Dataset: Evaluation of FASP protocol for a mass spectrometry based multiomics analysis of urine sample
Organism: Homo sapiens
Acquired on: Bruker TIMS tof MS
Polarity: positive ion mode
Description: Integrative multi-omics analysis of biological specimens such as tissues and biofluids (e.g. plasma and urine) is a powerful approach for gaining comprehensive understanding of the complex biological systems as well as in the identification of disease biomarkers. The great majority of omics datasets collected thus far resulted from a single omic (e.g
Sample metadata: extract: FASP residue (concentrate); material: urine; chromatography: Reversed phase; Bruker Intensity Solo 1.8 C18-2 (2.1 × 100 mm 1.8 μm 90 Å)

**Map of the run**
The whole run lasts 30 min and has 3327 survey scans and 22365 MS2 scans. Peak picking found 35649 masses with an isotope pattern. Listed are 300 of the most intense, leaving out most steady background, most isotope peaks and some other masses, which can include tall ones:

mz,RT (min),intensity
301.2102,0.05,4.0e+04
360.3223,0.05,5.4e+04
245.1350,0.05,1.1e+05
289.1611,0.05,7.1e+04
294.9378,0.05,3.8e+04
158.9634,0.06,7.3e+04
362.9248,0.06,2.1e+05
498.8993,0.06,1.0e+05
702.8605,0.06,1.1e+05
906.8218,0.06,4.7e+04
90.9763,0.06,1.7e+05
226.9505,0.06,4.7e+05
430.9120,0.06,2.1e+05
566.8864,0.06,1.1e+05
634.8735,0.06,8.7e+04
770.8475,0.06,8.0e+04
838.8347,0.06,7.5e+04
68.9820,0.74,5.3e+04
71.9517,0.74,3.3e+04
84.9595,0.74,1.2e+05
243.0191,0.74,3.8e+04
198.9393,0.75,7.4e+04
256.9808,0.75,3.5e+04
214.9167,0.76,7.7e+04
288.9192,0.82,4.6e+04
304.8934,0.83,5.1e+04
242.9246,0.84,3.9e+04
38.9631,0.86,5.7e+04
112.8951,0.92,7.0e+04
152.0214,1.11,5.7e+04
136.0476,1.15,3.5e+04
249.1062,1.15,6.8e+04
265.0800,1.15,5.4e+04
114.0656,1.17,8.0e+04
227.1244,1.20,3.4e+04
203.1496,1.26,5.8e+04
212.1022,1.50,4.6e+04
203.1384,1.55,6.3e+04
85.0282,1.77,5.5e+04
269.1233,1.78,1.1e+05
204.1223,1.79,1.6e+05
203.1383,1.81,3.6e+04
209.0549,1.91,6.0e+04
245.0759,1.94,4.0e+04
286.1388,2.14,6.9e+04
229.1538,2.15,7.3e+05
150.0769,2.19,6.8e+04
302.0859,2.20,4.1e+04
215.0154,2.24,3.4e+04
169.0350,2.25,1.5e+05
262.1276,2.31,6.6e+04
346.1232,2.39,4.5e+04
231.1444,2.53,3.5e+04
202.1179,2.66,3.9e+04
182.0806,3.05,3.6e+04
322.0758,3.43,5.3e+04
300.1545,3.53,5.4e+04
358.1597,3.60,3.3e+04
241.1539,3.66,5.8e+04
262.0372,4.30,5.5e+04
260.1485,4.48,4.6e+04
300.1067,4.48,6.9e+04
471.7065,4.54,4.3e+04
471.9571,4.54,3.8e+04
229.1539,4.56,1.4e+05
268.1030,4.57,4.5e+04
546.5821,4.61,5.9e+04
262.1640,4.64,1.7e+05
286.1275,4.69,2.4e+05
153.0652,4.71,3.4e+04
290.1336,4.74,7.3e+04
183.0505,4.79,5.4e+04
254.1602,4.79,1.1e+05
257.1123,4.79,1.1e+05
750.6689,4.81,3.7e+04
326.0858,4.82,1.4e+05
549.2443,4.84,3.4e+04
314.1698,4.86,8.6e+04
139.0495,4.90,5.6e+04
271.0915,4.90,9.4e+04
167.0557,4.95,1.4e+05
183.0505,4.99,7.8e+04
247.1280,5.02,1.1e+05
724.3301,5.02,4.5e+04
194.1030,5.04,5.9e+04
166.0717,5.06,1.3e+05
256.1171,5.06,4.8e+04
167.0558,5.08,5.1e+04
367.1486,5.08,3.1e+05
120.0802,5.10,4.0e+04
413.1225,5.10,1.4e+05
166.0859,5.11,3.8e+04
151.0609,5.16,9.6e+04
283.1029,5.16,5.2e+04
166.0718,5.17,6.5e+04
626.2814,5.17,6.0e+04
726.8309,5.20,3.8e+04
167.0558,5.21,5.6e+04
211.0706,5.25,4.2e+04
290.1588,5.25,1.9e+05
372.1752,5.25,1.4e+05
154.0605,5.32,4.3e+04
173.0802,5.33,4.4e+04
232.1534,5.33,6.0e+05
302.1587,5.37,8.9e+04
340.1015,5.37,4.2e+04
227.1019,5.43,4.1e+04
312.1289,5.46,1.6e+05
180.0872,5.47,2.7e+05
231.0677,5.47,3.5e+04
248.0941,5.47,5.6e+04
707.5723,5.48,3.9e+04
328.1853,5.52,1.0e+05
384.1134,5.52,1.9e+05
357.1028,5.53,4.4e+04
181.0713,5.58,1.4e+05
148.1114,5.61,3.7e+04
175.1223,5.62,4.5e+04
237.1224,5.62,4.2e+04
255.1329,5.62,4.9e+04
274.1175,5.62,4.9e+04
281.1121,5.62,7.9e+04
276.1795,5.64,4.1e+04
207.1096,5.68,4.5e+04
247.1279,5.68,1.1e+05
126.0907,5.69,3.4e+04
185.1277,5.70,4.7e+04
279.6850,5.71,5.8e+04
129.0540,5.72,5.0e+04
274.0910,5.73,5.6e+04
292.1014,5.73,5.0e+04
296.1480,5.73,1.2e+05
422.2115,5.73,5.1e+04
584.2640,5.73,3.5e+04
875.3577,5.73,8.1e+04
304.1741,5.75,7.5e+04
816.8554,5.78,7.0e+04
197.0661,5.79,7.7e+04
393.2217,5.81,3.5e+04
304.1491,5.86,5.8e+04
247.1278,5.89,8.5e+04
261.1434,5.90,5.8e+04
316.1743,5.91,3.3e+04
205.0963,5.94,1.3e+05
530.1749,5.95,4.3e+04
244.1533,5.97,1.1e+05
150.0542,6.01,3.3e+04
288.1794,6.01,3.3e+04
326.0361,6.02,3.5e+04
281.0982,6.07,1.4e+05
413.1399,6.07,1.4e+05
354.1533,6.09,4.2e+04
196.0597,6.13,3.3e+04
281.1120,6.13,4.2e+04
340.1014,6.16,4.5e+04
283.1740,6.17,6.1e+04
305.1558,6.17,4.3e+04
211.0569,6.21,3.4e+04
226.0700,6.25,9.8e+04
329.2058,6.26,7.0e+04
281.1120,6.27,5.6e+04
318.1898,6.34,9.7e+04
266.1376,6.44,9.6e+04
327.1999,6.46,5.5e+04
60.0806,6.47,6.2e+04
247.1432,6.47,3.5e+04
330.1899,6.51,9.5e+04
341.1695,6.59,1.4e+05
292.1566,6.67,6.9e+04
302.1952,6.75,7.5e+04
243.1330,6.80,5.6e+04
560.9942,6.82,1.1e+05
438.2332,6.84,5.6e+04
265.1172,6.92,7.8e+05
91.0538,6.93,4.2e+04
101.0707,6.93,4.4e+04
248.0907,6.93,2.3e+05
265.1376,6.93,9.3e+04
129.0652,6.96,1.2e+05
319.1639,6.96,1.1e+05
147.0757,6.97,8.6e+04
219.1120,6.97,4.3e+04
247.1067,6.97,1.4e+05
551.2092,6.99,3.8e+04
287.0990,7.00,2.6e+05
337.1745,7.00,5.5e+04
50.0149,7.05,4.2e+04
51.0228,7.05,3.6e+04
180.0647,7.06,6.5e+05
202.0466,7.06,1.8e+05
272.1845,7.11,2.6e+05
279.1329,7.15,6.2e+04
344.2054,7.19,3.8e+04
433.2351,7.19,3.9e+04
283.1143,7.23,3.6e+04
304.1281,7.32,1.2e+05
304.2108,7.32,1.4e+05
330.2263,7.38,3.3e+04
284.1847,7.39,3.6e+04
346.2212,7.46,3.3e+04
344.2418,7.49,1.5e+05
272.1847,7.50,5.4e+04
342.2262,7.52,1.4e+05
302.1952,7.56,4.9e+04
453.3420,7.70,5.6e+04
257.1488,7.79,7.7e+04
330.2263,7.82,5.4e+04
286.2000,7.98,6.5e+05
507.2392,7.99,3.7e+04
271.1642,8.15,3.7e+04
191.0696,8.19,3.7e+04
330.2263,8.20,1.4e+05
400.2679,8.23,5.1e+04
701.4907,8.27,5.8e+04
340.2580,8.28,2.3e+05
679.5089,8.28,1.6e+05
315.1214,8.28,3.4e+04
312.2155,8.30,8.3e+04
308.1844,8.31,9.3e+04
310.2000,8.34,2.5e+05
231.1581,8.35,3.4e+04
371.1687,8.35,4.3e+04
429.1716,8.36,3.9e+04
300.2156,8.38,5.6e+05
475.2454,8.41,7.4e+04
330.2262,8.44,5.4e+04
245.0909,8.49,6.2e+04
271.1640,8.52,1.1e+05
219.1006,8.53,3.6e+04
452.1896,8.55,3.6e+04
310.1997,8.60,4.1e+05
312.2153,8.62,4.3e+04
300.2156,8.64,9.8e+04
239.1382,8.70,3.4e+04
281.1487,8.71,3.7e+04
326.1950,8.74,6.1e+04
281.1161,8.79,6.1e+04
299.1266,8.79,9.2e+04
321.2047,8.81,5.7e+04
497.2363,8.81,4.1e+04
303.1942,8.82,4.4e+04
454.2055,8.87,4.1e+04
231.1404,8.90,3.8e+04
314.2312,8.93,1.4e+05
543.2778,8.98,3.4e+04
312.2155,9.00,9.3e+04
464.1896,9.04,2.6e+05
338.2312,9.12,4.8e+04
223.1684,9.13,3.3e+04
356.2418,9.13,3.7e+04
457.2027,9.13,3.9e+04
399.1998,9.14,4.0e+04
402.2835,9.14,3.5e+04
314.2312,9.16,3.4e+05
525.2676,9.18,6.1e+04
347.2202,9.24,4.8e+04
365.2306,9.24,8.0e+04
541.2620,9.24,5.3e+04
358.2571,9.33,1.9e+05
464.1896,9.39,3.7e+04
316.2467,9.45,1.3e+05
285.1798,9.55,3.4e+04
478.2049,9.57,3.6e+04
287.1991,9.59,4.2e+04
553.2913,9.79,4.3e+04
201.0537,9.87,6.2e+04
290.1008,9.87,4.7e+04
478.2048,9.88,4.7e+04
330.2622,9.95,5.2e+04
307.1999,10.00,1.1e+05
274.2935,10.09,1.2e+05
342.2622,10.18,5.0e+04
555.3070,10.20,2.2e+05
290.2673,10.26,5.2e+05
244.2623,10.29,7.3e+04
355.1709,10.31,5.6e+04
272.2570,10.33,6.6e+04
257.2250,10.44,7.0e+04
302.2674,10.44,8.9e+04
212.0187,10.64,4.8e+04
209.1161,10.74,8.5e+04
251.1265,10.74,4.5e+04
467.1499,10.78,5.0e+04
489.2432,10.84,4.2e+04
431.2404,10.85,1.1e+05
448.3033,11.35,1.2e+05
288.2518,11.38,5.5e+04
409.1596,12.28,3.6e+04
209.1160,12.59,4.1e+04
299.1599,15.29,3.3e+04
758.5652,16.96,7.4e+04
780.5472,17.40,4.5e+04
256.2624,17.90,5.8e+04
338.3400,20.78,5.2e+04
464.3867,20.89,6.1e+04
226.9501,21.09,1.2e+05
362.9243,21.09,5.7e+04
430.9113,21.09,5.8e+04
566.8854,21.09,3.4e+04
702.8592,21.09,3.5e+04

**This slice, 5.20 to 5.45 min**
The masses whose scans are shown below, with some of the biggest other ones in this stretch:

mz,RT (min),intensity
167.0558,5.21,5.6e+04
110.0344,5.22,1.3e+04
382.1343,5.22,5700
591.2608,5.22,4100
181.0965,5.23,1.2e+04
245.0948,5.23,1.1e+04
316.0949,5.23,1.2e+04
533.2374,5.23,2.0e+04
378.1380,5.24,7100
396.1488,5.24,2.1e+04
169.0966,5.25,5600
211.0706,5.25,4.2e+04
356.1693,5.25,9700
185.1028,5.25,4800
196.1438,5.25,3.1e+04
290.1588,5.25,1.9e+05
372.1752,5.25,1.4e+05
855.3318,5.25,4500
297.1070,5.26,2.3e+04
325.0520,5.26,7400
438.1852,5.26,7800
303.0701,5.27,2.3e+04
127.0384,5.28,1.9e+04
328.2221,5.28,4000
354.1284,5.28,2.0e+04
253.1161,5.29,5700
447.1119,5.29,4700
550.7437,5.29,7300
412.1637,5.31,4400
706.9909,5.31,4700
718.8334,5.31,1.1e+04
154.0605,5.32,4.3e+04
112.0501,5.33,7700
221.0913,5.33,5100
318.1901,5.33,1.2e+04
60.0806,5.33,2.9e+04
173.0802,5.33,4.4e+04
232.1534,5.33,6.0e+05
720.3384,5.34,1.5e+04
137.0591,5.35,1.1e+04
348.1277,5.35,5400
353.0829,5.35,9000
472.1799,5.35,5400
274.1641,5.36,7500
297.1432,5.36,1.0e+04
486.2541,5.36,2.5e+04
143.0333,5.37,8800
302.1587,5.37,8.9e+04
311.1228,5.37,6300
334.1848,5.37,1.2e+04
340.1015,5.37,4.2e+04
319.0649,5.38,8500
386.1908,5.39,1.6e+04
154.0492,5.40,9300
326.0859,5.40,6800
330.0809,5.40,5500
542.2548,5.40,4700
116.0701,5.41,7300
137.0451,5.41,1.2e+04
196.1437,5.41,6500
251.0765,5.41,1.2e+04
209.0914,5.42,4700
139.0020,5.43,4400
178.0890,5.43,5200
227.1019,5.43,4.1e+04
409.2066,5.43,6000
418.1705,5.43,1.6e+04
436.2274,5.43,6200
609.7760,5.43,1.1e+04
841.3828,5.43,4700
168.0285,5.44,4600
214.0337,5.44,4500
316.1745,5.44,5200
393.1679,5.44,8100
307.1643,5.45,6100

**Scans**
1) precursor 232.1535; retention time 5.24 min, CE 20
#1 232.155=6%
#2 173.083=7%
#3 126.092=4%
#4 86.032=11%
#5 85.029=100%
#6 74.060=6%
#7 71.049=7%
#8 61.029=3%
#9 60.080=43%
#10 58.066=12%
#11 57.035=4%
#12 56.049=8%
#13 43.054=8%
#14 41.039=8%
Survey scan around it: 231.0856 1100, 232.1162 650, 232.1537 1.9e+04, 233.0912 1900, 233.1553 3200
The ion is C11H22NO4+.
Peak assignments: m/z 41.039 C3H5+; m/z 43.054 C3H7+; m/z 56.049 C3H6N+; m/z 58.066 C3H8N+; m/z 60.080 C3H10N+; m/z 71.049 C4H7O+; m/z 74.060 C3H8NO+; m/z 85.029 C4H5O2+; m/z 232.155 C11H22NO4+ precursor

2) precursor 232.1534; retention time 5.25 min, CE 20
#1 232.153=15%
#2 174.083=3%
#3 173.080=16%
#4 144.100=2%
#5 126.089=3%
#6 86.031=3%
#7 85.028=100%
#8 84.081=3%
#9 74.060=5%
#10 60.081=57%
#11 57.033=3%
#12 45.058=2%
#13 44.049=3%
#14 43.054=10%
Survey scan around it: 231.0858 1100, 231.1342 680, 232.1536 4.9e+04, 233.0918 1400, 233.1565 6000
The ion is C11H22NO4+.
Peak assignments: m/z 43.054 C3H7+; m/z 60.081 C3H10N+; m/z 74.060 C3H8NO+; m/z 85.028 C4H5O2+; m/z 173.080 C8H13O4+ (loss of C3H9N); m/z 232.153 C11H22NO4+ precursor

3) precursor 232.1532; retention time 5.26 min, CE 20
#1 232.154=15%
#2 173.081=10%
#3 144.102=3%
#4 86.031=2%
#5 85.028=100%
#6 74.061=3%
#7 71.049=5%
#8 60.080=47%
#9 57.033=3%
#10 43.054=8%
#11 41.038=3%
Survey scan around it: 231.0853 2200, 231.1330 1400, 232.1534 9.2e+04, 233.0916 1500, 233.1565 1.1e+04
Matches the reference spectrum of CAR 4:0: C11H22NO4, ion [M]+. The spectrum gives chain length, not branching or attachment site.
Peak assignments: m/z 41.038 C3H5+; m/z 43.054 C3H7+; m/z 57.033 C3H5O+; m/z 60.080 C3H10N+; m/z 71.049 C4H7O+; m/z 85.028 C4H5O2+; m/z 144.102 C7H14NO2+ (loss of C4H8O2); m/z 232.154 C11H22NO4+ precursor

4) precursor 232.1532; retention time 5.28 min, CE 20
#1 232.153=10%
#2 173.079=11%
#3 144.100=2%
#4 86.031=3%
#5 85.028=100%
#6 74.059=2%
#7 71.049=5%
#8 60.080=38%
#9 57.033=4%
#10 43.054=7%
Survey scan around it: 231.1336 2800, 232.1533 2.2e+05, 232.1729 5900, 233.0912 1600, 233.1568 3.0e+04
[M]+ of CAR 4:0, C11H22NO4; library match, given at the level the spectrum supports.
Peak assignments: m/z 43.054 C3H7+; m/z 57.033 C3H5O+; m/z 60.080 C3H10N+; m/z 71.049 C4H7O+; m/z 85.028 C4H5O2+; m/z 232.153 C11H22NO4+ precursor

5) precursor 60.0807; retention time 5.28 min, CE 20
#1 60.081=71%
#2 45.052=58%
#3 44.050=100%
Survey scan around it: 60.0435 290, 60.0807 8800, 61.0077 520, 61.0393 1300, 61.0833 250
Elutes with scan 3, whose fragments include this mass, so it may be a piece broken off in the ion source. From this scan alone: [M+H]+ of C3H9N, probably Trimethylamine, CN(C)C. A better scan would help confirm this.
Chance of each structure for C3H9N [M+H]+: Trimethylamine, CN(C)C, p=0.76; Isopropylamine, CC(C)N, p=0.04; other, p=0.20
Peak assignments: m/z 44.050 C2H6N+ (loss of CH4); m/z 60.081 C3H10N+ precursor

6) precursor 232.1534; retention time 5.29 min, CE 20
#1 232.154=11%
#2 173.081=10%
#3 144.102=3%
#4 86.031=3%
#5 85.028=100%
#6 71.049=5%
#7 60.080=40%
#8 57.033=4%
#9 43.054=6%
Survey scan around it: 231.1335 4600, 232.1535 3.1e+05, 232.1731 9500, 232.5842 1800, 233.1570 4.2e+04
CAR 4:0, C11H22NO4, [M]+ (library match).
Peak assignments: m/z 43.054 C3H7+; m/z 57.033 C3H5O+; m/z 60.080 C3H10N+; m/z 71.049 C4H7O+; m/z 85.028 C4H5O2+; m/z 144.102 C7H14NO2+ (loss of C4H8O2); m/z 232.154 C11H22NO4+ precursor

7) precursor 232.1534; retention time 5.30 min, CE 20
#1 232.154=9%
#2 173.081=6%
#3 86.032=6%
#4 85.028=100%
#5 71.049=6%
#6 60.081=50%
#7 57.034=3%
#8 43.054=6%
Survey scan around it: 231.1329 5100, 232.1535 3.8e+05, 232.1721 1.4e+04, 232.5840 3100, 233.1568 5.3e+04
C11H22NO4, seen as [M]+: CAR 4:0.
Peak assignments: m/z 43.054 C3H7+; m/z 57.034 C3H5O+; m/z 60.081 C3H10N+; m/z 71.049 C4H7O+; m/z 85.028 C4H5O2+; m/z 173.081 C8H13O4+ (loss of C3H9N); m/z 232.154 C11H22NO4+ precursor

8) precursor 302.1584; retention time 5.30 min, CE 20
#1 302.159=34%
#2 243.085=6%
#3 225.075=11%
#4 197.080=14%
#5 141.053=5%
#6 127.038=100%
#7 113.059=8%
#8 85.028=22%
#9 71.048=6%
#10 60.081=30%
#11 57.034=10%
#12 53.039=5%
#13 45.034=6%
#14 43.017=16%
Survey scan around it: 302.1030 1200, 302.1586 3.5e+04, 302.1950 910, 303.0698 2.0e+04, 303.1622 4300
Likely formula C14H23NO6 ([M+H]+, ion C14H24NO6+).
Peak assignments: m/z 43.017 C2H3O+; m/z 45.034 C2H5O+; m/z 53.039 C4H5+; m/z 57.034 C3H5O+; m/z 60.081 C3H10N+; m/z 71.048 C4H7O+; m/z 85.028 C4H5O2+; m/z 113.059 C6H9O2+; m/z 127.038 C6H7O3+; m/z 141.053 C7H9O3+; m/z 197.080 C10H13O4+; m/z 225.075 C11H13O5+; m/z 243.085 C11H15O6+ (loss of C3H9N); m/z 302.159 C14H24NO6+ precursor

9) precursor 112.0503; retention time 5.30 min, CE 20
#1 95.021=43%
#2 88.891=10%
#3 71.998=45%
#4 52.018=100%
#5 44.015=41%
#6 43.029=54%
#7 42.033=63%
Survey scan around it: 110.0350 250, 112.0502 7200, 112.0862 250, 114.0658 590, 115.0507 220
Likely formula C4H5N3O ([M+H]+, ion C4H6N3O+).
Chance of each structure for C4H5N3O [M+H]+: Cytosine, N=c1ccnc(O)[nH]1, p=0.42; other, p=0.58
Peak assignments: m/z 42.033 C2H4N+ (loss of C2H2N2O); m/z 52.018 C3H2N+ (loss of CH4N2O)

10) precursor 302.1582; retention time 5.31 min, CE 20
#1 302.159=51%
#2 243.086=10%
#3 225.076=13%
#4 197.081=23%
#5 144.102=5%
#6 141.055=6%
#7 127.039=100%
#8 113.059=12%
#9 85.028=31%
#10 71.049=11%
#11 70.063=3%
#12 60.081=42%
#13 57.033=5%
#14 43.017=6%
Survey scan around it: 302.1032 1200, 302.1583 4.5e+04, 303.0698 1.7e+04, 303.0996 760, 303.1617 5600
Likely formula C14H23NO6 ([M+H]+, ion C14H24NO6+).
Peak assignments: m/z 43.017 C2H3O+; m/z 57.033 C3H5O+; m/z 60.081 C3H10N+; m/z 71.049 C4H7O+; m/z 85.028 C4H5O2+; m/z 113.059 C6H9O2+; m/z 127.039 C6H7O3+; m/z 141.055 C7H9O3+; m/z 144.102 C7H14NO2+; m/z 225.076 C11H13O5+; m/z 243.086 C11H15O6+ (loss of C3H9N); m/z 302.159 C14H24NO6+ precursor

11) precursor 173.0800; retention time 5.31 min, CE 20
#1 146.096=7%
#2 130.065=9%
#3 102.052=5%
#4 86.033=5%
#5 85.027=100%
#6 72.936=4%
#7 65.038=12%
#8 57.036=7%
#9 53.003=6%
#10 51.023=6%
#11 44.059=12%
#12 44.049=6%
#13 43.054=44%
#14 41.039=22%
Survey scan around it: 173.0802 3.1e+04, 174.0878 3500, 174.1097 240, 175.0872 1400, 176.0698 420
Comes out with scan 2, whose fragments include this mass, so it may be a piece broken off in the ion source. Without that clue: The ion is C8H13O4+. Possibly formed in the source.
Peak assignments: m/z 41.039 C3H5+; m/z 43.054 C3H7+; m/z 51.023 C4H3+; m/z 53.003 C3HO+; m/z 65.038 C5H5+; m/z 85.027 C4H5O2+ (loss of C4H8O2)

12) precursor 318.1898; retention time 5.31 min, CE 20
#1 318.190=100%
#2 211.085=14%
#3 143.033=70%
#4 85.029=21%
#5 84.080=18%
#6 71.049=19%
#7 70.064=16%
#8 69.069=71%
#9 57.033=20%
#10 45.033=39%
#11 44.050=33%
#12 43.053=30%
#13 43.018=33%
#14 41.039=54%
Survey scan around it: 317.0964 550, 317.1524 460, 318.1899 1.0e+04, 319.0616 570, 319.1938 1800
Ion formula probably C15H28NO6+.
Peak assignments: m/z 41.039 C3H5+; m/z 43.018 C2H3O+; m/z 43.053 C3H7+; m/z 44.050 C2H6N+; m/z 45.033 C2H5O+; m/z 57.033 C3H5O+; m/z 69.069 C5H9+; m/z 70.064 C4H8N+; m/z 71.049 C4H7O+; m/z 84.080 C5H10N+; m/z 143.033 C6H7O4+; m/z 318.190 C15H28NO6+ precursor

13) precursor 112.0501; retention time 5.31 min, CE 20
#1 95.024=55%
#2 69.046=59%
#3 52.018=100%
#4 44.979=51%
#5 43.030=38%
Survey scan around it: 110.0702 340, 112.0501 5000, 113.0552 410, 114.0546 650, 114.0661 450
Likely formula C4H5N3O ([M+H]+, ion C4H6N3O+).
Chance of each structure for C4H5N3O [M+H]+: Cytosine, N=c1ccnc(O)[nH]1, p=0.26; 1-aminoprop-2-ynylideneurea, C#CC(N)=NC(N)=O, p=0.05; other, p=0.69
Peak assignments: m/z 52.018 C3H2N+ (loss of CH4N2O); m/z 95.024 C4H3N2O+ (loss of NH3)

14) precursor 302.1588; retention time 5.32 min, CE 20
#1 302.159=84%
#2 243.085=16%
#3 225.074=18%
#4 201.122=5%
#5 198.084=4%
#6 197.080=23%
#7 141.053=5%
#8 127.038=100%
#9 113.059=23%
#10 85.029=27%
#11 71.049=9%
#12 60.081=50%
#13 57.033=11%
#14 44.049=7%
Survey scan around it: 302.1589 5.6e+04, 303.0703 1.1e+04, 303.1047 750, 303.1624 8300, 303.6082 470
Likely formula C14H23NO6 ([M+H]+, ion C14H24NO6+).
Peak assignments: m/z 44.049 C2H6N+; m/z 57.033 C3H5O+; m/z 60.081 C3H10N+; m/z 71.049 C4H7O+; m/z 85.029 C4H5O2+; m/z 113.059 C6H9O2+; m/z 127.038 C6H7O3+; m/z 141.053 C7H9O3+; m/z 197.080 C10H13O4+; m/z 225.074 C11H13O5+; m/z 243.085 C11H15O6+ (loss of C3H9N); m/z 302.159 C14H24NO6+ precursor

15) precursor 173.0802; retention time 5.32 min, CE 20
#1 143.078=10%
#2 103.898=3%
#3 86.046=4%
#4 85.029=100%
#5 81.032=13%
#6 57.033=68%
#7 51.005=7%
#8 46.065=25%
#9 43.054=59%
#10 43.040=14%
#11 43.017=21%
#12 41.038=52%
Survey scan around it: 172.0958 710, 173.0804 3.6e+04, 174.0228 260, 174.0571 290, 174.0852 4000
Elutes with scan 2, which has this ion among its fragments, so it may be a piece broken off in the ion source. From this scan alone: The ion is C8H13O4+. A better scan would help confirm this.
Peak assignments: m/z 41.038 C3H5+; m/z 43.017 C2H3O+; m/z 43.054 C3H7+; m/z 57.033 C3H5O+; m/z 81.032 C5H5O+ (loss of C3H8O3); m/z 85.029 C4H5O2+ (loss of C4H8O2)

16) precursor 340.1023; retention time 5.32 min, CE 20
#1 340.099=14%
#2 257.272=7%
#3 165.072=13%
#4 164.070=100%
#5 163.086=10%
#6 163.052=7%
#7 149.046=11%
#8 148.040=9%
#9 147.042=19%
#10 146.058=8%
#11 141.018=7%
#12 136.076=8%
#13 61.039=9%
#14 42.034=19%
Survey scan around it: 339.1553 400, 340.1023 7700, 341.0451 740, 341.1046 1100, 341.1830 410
Likely formula C15H17NO8 ([M+H]+, ion C15H18NO8+). A better scan would help confirm this.
Peak assignments: m/z 42.034 C2H4N+; m/z 141.018 C6H5O4+; m/z 149.046 C8H7NO2+•; m/z 164.070 C9H10NO2+; m/z 340.099 C15H18NO8+ precursor

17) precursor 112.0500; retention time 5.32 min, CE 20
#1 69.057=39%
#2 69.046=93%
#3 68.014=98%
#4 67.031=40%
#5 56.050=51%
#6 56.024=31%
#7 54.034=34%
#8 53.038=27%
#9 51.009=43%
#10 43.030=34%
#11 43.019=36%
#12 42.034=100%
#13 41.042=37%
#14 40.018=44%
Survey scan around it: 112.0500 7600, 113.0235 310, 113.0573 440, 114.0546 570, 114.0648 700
Likely formula C4H5N3O ([M+H]+, ion C4H6N3O+).
Chance of each structure for C4H5N3O [M+H]+: Cytosine, N=c1ccnc(O)[nH]1, p=0.11; 2-Amino-5-hydroxypyrimidine, Nc1ncc(O)cn1, p=0.05; 2-methyl-1,2,4-triazin-3-one, Cn1nccnc1=O, p=0.03; other, p=0.81
Peak assignments: m/z 40.018 C2H2N+ (loss of C2H4N2O); m/z 42.034 C2H4N+ (loss of C2H2N2O); m/z 54.034 C3H4N+ (loss of CH2N2O); m/z 56.050 C3H6N+ (loss of CN2O); m/z 68.014 C3H2NO+ (loss of CH4N2)

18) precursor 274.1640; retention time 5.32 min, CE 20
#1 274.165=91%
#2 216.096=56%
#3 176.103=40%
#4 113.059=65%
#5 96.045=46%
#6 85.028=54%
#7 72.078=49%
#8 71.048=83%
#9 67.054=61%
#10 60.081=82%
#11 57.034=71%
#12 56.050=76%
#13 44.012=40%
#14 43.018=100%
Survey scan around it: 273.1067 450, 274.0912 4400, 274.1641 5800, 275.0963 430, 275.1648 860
Fragments are those of a acylcarnitine. Mass fits CAR 6:1;O, C13H23NO5, as [M+H]+.
Peak assignments: m/z 43.018 C2H3O+; m/z 57.034 C3H5O+; m/z 60.081 C3H10N+; m/z 67.054 C5H7+; m/z 85.028 C4H5O2+; m/z 96.045 C5H6NO+; m/z 113.059 C6H9O2+; m/z 274.165 C13H24NO5+ precursor

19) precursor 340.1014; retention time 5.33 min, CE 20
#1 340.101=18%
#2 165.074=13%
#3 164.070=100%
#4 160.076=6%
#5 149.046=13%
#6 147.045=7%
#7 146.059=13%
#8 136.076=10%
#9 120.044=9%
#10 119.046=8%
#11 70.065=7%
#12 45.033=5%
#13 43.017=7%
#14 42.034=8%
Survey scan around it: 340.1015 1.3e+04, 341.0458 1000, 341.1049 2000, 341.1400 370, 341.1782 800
Likely formula C15H17NO8 ([M+H]+, ion C15H18NO8+).
Peak assignments: m/z 42.034 C2H4N+; m/z 43.017 C2H3O+; m/z 45.033 C2H5O+; m/z 70.065 C4H8N+; m/z 120.044 C7H6NO+; m/z 136.076 C8H10NO+; m/z 146.059 C9H8NO+; m/z 149.046 C8H7NO2+•; m/z 164.070 C9H10NO2+; m/z 340.101 C15H18NO8+ precursor

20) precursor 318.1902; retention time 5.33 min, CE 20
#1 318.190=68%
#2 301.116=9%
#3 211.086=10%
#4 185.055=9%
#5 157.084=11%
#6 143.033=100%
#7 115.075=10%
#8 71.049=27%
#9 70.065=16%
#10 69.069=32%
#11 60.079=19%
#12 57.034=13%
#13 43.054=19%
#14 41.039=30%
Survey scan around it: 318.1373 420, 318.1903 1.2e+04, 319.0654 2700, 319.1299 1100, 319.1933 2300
Ion formula probably C15H28NO6+.
Peak assignments: m/z 41.039 C3H5+; m/z 43.054 C3H7+; m/z 57.034 C3H5O+; m/z 69.069 C5H9+; m/z 70.065 C4H8N+; m/z 71.049 C4H7O+; m/z 115.075 C6H11O2+; m/z 143.033 C6H7O4+; m/z 318.190 C15H28NO6+ precursor

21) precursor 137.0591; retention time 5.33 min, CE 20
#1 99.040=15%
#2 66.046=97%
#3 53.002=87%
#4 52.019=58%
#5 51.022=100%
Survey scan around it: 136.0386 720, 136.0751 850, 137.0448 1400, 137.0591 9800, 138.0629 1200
The ion is C8H9O2+.
Peak assignments: m/z 51.022 C4H3+ (loss of C4H6O2); m/z 53.002 C3HO+ (loss of C5H8O)

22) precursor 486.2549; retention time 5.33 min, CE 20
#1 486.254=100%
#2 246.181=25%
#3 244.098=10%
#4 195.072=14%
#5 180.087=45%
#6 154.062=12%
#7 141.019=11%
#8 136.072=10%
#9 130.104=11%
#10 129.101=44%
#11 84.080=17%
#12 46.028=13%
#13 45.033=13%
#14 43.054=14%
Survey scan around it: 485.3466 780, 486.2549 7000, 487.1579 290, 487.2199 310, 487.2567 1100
Ion formula probably C21H36N5O8+. A better scan would help confirm this.
Peak assignments: m/z 43.054 C3H7+; m/z 45.033 C2H5O+; m/z 46.028 CH4NO+; m/z 84.080 C5H10N+; m/z 129.101 C6H13N2O+; m/z 136.072 C3H10N3O3+; m/z 154.062 C8H10O3+•; m/z 195.072 C4H11N4O5+; m/z 244.098 C17H12N2+•; m/z 246.181 C11H24N3O3+; m/z 486.254 C21H36N5O8+ precursor

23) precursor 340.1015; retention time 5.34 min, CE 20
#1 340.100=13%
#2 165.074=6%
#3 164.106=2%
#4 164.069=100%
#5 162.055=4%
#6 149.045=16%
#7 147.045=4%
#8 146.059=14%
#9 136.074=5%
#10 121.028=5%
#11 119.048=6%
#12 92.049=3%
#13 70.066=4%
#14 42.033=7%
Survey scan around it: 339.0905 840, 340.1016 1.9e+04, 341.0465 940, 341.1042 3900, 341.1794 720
Likely formula C15H17NO8 ([M+H]+, ion C15H18NO8+).
Peak assignments: m/z 42.033 C2H4N+; m/z 70.066 C4H8N+; m/z 119.048 C8H7O+; m/z 121.028 C7H5O2+; m/z 146.059 C9H8NO+; m/z 164.069 C9H10NO2+; m/z 340.100 C15H18NO8+ precursor

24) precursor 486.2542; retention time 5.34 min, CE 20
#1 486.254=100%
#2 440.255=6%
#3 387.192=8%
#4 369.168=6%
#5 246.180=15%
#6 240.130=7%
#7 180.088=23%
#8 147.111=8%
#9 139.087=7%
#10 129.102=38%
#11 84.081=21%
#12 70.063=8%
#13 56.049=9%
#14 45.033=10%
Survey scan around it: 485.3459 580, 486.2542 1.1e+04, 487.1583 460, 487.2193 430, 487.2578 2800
Ion formula probably C21H36N5O8+. A better scan would help confirm this.
Peak assignments: m/z 45.033 C2H5O+; m/z 56.049 C3H6N+; m/z 84.081 C5H10N+; m/z 129.102 C6H13N2O+; m/z 139.087 C7H11N2O+; m/z 147.111 C6H15N2O2+; m/z 180.088 C7H10N5O+; m/z 240.130 C6H18N5O5+; m/z 246.180 C11H24N3O3+; m/z 369.168 C20H23N3O4+•; m/z 486.254 C21H36N5O8+ precursor

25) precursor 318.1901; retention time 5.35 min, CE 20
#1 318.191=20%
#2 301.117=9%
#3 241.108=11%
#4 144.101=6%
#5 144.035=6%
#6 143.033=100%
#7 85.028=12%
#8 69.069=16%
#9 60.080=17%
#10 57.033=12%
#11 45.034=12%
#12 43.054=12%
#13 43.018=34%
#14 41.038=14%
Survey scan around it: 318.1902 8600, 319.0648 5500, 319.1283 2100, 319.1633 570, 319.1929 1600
The ion is C15H28NO6+.
Peak assignments: m/z 41.038 C3H5+; m/z 43.018 C2H3O+; m/z 43.054 C3H7+; m/z 45.034 C2H5O+; m/z 57.033 C3H5O+; m/z 60.080 C3H10N+; m/z 69.069 C5H9+; m/z 85.028 C4H5O2+; m/z 143.033 C6H7O4+; m/z 144.101 C7H14NO2+; m/z 318.191 C15H28NO6+ precursor

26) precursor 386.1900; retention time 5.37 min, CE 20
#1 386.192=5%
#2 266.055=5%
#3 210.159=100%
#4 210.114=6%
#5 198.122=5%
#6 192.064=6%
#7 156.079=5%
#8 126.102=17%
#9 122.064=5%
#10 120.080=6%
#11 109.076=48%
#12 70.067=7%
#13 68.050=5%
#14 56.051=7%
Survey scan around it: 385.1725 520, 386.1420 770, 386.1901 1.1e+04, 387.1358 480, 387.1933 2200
Neutral losses: C6H8O6 to 210.159. By mass alone: 126.102 C6H12N3+, 109.076 C6H9N2+. Formula: undetermined. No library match.

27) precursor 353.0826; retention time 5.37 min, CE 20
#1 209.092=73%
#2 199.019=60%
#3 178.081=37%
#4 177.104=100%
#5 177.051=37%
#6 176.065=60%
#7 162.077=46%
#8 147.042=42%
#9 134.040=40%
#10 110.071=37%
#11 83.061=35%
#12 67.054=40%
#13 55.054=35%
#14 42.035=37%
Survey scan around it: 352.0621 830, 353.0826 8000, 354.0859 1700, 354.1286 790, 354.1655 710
Neutral losses: C6H8O6 to 177.051. By mass alone: 110.071 C5H8N3+, 83.061 C4H7N2+, 67.054 C5H7+, 55.054 C4H7+. Possible markers: 110.071 (histidine immonium). Formula: undetermined. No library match.

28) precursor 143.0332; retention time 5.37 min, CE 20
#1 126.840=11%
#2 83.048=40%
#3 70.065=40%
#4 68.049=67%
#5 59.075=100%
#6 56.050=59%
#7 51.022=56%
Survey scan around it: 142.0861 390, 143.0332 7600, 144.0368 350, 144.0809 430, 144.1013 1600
By mass alone: 51.022 C4H3+. Formula: undetermined. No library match.

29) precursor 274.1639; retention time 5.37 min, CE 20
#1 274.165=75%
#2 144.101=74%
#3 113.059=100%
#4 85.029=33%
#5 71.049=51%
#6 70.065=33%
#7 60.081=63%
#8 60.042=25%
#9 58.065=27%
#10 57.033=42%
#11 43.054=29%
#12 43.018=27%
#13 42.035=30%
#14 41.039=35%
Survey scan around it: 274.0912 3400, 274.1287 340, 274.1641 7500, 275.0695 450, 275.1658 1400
Ion formula probably C13H24NO5+.
Peak assignments: m/z 41.039 C3H5+; m/z 42.035 C2H4N+; m/z 43.018 C2H3O+; m/z 43.054 C3H7+; m/z 57.033 C3H5O+; m/z 58.065 C3H8N+; m/z 60.081 C3H10N+; m/z 70.065 C4H8N+; m/z 71.049 C4H7O+; m/z 85.029 C4H5O2+; m/z 113.059 C6H9O2+; m/z 144.101 C7H14NO2+; m/z 274.165 C13H24NO5+ precursor

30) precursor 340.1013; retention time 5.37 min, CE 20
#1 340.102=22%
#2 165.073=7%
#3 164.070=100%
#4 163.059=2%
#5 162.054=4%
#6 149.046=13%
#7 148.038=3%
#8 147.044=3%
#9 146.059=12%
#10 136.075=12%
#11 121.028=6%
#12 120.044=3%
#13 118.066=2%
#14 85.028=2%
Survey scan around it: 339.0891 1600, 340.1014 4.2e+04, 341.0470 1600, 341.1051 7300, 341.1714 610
Likely formula C15H17NO8 ([M+H]+, ion C15H18NO8+).
Peak assignments: m/z 121.028 C7H5O2+; m/z 136.075 C8H10NO+; m/z 146.059 C9H8NO+; m/z 149.046 C8H7NO2+•; m/z 162.054 C9H8NO2+; m/z 164.070 C9H10NO2+; m/z 340.102 C15H18NO8+ precursor

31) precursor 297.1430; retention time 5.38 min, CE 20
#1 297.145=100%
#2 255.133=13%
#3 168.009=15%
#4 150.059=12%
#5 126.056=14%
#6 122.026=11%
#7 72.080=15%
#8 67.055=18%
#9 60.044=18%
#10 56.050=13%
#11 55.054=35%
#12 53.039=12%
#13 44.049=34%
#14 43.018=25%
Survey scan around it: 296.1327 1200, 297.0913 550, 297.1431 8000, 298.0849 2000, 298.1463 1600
Ion formula probably C14H21N2O5+. This ion alone may not settle the call.
Peak assignments: m/z 43.018 C2H3O+; m/z 44.049 C2H6N+; m/z 53.039 C4H5+; m/z 55.054 C4H7+; m/z 56.050 C3H6N+; m/z 60.044 C2H6NO+; m/z 67.055 C5H7+; m/z 72.080 C4H10N+; m/z 255.133 C12H19N2O4+ (loss of C2H2O); m/z 297.145 C14H21N2O5+ precursor

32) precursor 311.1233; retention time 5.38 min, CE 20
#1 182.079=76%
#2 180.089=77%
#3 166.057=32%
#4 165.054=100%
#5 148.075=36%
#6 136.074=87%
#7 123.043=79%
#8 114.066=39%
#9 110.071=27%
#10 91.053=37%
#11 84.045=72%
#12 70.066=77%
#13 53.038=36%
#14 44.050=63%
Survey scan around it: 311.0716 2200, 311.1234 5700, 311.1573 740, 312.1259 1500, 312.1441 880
Ion formula probably C14H19N2O6+. This spectrum alone may not be enough to confirm it.
Chance of each structure for C14H18N2O6 [M+H]+: tyrosylglutamic acid, NC(Cc1ccc(O)cc1)C(=O)NC(CCC(=O)O)C(=O)O, p=0.25; Glutamyltyrosine, NC(CCC(=O)NC(Cc1ccc(O)cc1)C(=O)O)C(=O)O, p=0.09; alpha-Glutamyl-Tyrosine, NC(CCC(=O)O)C(=O)NC(Cc1ccc(O)cc1)C(=O)O, p=0.04; other, p=0.62
Peak assignments: m/z 44.050 C2H6N+; m/z 53.038 C4H5+; m/z 70.066 C4H8N+; m/z 84.045 C4H6NO+; m/z 91.053 C7H7+; m/z 123.043 C7H7O2+; m/z 148.075 C9H10NO+; m/z 165.054 C9H9O3+; m/z 180.089 C9H12N2O2+•

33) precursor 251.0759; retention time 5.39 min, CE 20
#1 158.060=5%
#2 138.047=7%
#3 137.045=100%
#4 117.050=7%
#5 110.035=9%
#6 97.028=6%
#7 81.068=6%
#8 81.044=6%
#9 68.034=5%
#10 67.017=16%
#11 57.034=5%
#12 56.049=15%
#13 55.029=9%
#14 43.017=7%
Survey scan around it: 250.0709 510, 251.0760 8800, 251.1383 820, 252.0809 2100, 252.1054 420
Likely formula C10H10N4O4 ([M+H]+, ion C10H11N4O4+).
Chance of each structure: O=c1[nH]cnc2c1ncn2C1OC(CO)=CC1O as [M+H]+, p=0.04; O=c1[nH]cnc2c1ncn2C1OC(CO)C2OC21 as [M+H]+, p=0.04; Inosine, O=c1nc[nH]c2c1ncn2C1OC(CO)C(O)C1O as [M+H-H2O]+, p=0.04; other, p=0.88
Peak assignments: m/z 43.017 C2H3O+; m/z 55.029 C2H3N2+; m/z 56.049 C3H6N+; m/z 57.034 C3H5O+; m/z 67.017 C4H3O+; m/z 81.044 C4H5N2+; m/z 97.028 C5H5O2+; m/z 110.035 C4H4N3O+; m/z 137.045 C5H5N4O+

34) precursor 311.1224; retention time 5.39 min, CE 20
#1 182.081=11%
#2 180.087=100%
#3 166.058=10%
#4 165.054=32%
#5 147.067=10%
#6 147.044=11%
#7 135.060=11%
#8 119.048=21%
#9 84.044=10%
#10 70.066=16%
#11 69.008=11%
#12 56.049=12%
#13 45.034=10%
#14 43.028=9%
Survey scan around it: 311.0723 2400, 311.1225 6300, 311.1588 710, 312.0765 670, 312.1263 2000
Neutral losses: C5H7NO3 to 182.081. By mass alone: 84.044 C4H6NO+, 69.008 C2HN2O+, 56.049 C3H6N+. Formula: undetermined. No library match.

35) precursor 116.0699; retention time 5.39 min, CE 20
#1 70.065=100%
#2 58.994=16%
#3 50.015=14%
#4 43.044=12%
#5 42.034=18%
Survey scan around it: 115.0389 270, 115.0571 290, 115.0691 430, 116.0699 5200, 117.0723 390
Tentatively Proline, O=C(O)C1CCCN1 or a related isomer (C5H9NO2, [M+H]+). Class: Carboxylic acids and derivatives.
Chance of each structure for C5H9NO2 [M+H]+: Proline, O=C(O)C1CCCN1, p=0.28; 1-methylazetidine-2-carboxylic acid, CN1CCC1C(=O)O, p=0.06; other, p=0.66
Peak assignments: m/z 42.034 C2H4N+ (loss of C3H6O2); m/z 50.015 C4H2+•; m/z 70.065 C4H8N+ (loss of CH2O2)

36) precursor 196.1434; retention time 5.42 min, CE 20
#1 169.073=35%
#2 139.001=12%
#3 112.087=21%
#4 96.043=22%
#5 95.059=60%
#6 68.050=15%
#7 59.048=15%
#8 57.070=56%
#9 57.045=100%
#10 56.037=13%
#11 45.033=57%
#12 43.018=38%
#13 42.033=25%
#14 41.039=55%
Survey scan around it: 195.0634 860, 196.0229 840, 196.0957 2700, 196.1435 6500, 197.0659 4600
Ion formula probably C10H18N3O+.
Peak assignments: m/z 41.039 C3H5+; m/z 42.033 C2H4N+; m/z 43.018 C2H3O+; m/z 45.033 C2H5O+; m/z 57.045 C2H5N2+; m/z 57.070 C4H9+; m/z 68.050 C4H6N+; m/z 95.059 C5H7N2+; m/z 96.043 C5H6NO+; m/z 112.087 C5H10N3+ (loss of C5H8O)

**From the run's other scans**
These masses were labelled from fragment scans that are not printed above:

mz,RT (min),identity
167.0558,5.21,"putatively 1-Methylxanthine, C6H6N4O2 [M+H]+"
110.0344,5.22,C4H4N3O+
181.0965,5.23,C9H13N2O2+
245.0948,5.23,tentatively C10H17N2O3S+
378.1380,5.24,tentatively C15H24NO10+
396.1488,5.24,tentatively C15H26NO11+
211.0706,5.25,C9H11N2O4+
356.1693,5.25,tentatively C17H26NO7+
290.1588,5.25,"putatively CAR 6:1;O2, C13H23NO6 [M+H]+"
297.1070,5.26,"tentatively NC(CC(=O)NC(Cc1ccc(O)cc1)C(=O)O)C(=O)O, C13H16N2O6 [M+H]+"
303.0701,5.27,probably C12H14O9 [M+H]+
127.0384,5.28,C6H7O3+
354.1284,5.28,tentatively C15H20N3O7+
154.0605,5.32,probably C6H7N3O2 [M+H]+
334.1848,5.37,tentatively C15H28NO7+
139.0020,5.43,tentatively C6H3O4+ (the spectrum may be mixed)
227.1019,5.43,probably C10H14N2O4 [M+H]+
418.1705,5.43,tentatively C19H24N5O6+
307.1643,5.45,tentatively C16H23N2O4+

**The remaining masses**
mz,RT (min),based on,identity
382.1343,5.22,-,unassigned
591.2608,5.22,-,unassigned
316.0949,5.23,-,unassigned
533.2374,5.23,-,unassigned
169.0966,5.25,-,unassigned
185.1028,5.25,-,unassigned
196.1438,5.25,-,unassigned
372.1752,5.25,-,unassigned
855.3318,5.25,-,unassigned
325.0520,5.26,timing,probably [M+Na]+ of the molecule that gives 303.0701 (C12H14O9)
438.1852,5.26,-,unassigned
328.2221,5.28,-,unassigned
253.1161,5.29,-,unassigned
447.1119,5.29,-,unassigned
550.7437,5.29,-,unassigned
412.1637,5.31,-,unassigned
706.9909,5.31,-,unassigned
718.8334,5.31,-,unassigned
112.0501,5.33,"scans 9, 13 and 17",probably C4H5N3O [M+H]+
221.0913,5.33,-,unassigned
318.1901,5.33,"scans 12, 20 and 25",tentatively C15H28NO6+
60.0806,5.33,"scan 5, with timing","likely Trimethylamine, C3H9N [M+H]+, though it may just be an in-source fragment of the molecule that gives 232.1534 (putatively CAR 4:0)"
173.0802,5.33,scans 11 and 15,C8H13O4+
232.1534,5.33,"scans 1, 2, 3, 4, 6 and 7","putatively CAR 4:0, C11H22NO4 [M]+"
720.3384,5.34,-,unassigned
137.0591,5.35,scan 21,C8H9O2+
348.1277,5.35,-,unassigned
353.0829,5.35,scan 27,unassigned
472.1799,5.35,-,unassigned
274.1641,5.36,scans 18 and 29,"CAR 6:1;O, C13H23NO5 [M+H]+"
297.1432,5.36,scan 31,tentatively C14H21N2O5+
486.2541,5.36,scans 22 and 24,tentatively C21H36N5O8+
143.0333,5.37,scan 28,unassigned
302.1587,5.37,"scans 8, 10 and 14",probably C14H23NO6 [M+H]+
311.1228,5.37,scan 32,tentatively C14H19N2O6+
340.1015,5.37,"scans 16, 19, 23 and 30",probably C15H17NO8 [M+H]+
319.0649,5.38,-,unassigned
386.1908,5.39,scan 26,unassigned
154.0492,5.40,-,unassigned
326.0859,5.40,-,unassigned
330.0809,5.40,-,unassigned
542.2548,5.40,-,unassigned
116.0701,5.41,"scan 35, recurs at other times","tentatively Proline or an isomer, C5H9NO2 [M+H]+ (perhaps background, or a peak's tail)"
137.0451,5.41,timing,probably an in-source fragment of the molecule that gives 251.0765 (C10H10N4O4)
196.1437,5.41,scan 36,tentatively C10H18N3O+
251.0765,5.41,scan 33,probably C10H10N4O4 [M+H]+
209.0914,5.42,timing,probably [M+H-H2O]+ of the molecule that gives 227.1019 (C10H14N2O4)
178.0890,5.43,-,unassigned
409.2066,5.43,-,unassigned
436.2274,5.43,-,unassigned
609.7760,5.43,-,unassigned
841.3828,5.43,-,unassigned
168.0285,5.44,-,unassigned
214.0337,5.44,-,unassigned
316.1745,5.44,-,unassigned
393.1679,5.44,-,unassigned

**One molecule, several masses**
- At 5.27 min, 2 masses probably come from one molecule, C12H14O9: 303.0701 [M+H]+ and 325.0520 [M+Na]+.
- At 5.41 min, 2 masses probably come from one molecule, C10H10N4O4: 251.0765 [M+H]+ and 137.0451 fragment.
- At 5.43 min, 2 masses probably come from one molecule, C10H14N2O4: 227.1019 [M+H]+ and 209.0914 [M+H-H2O]+.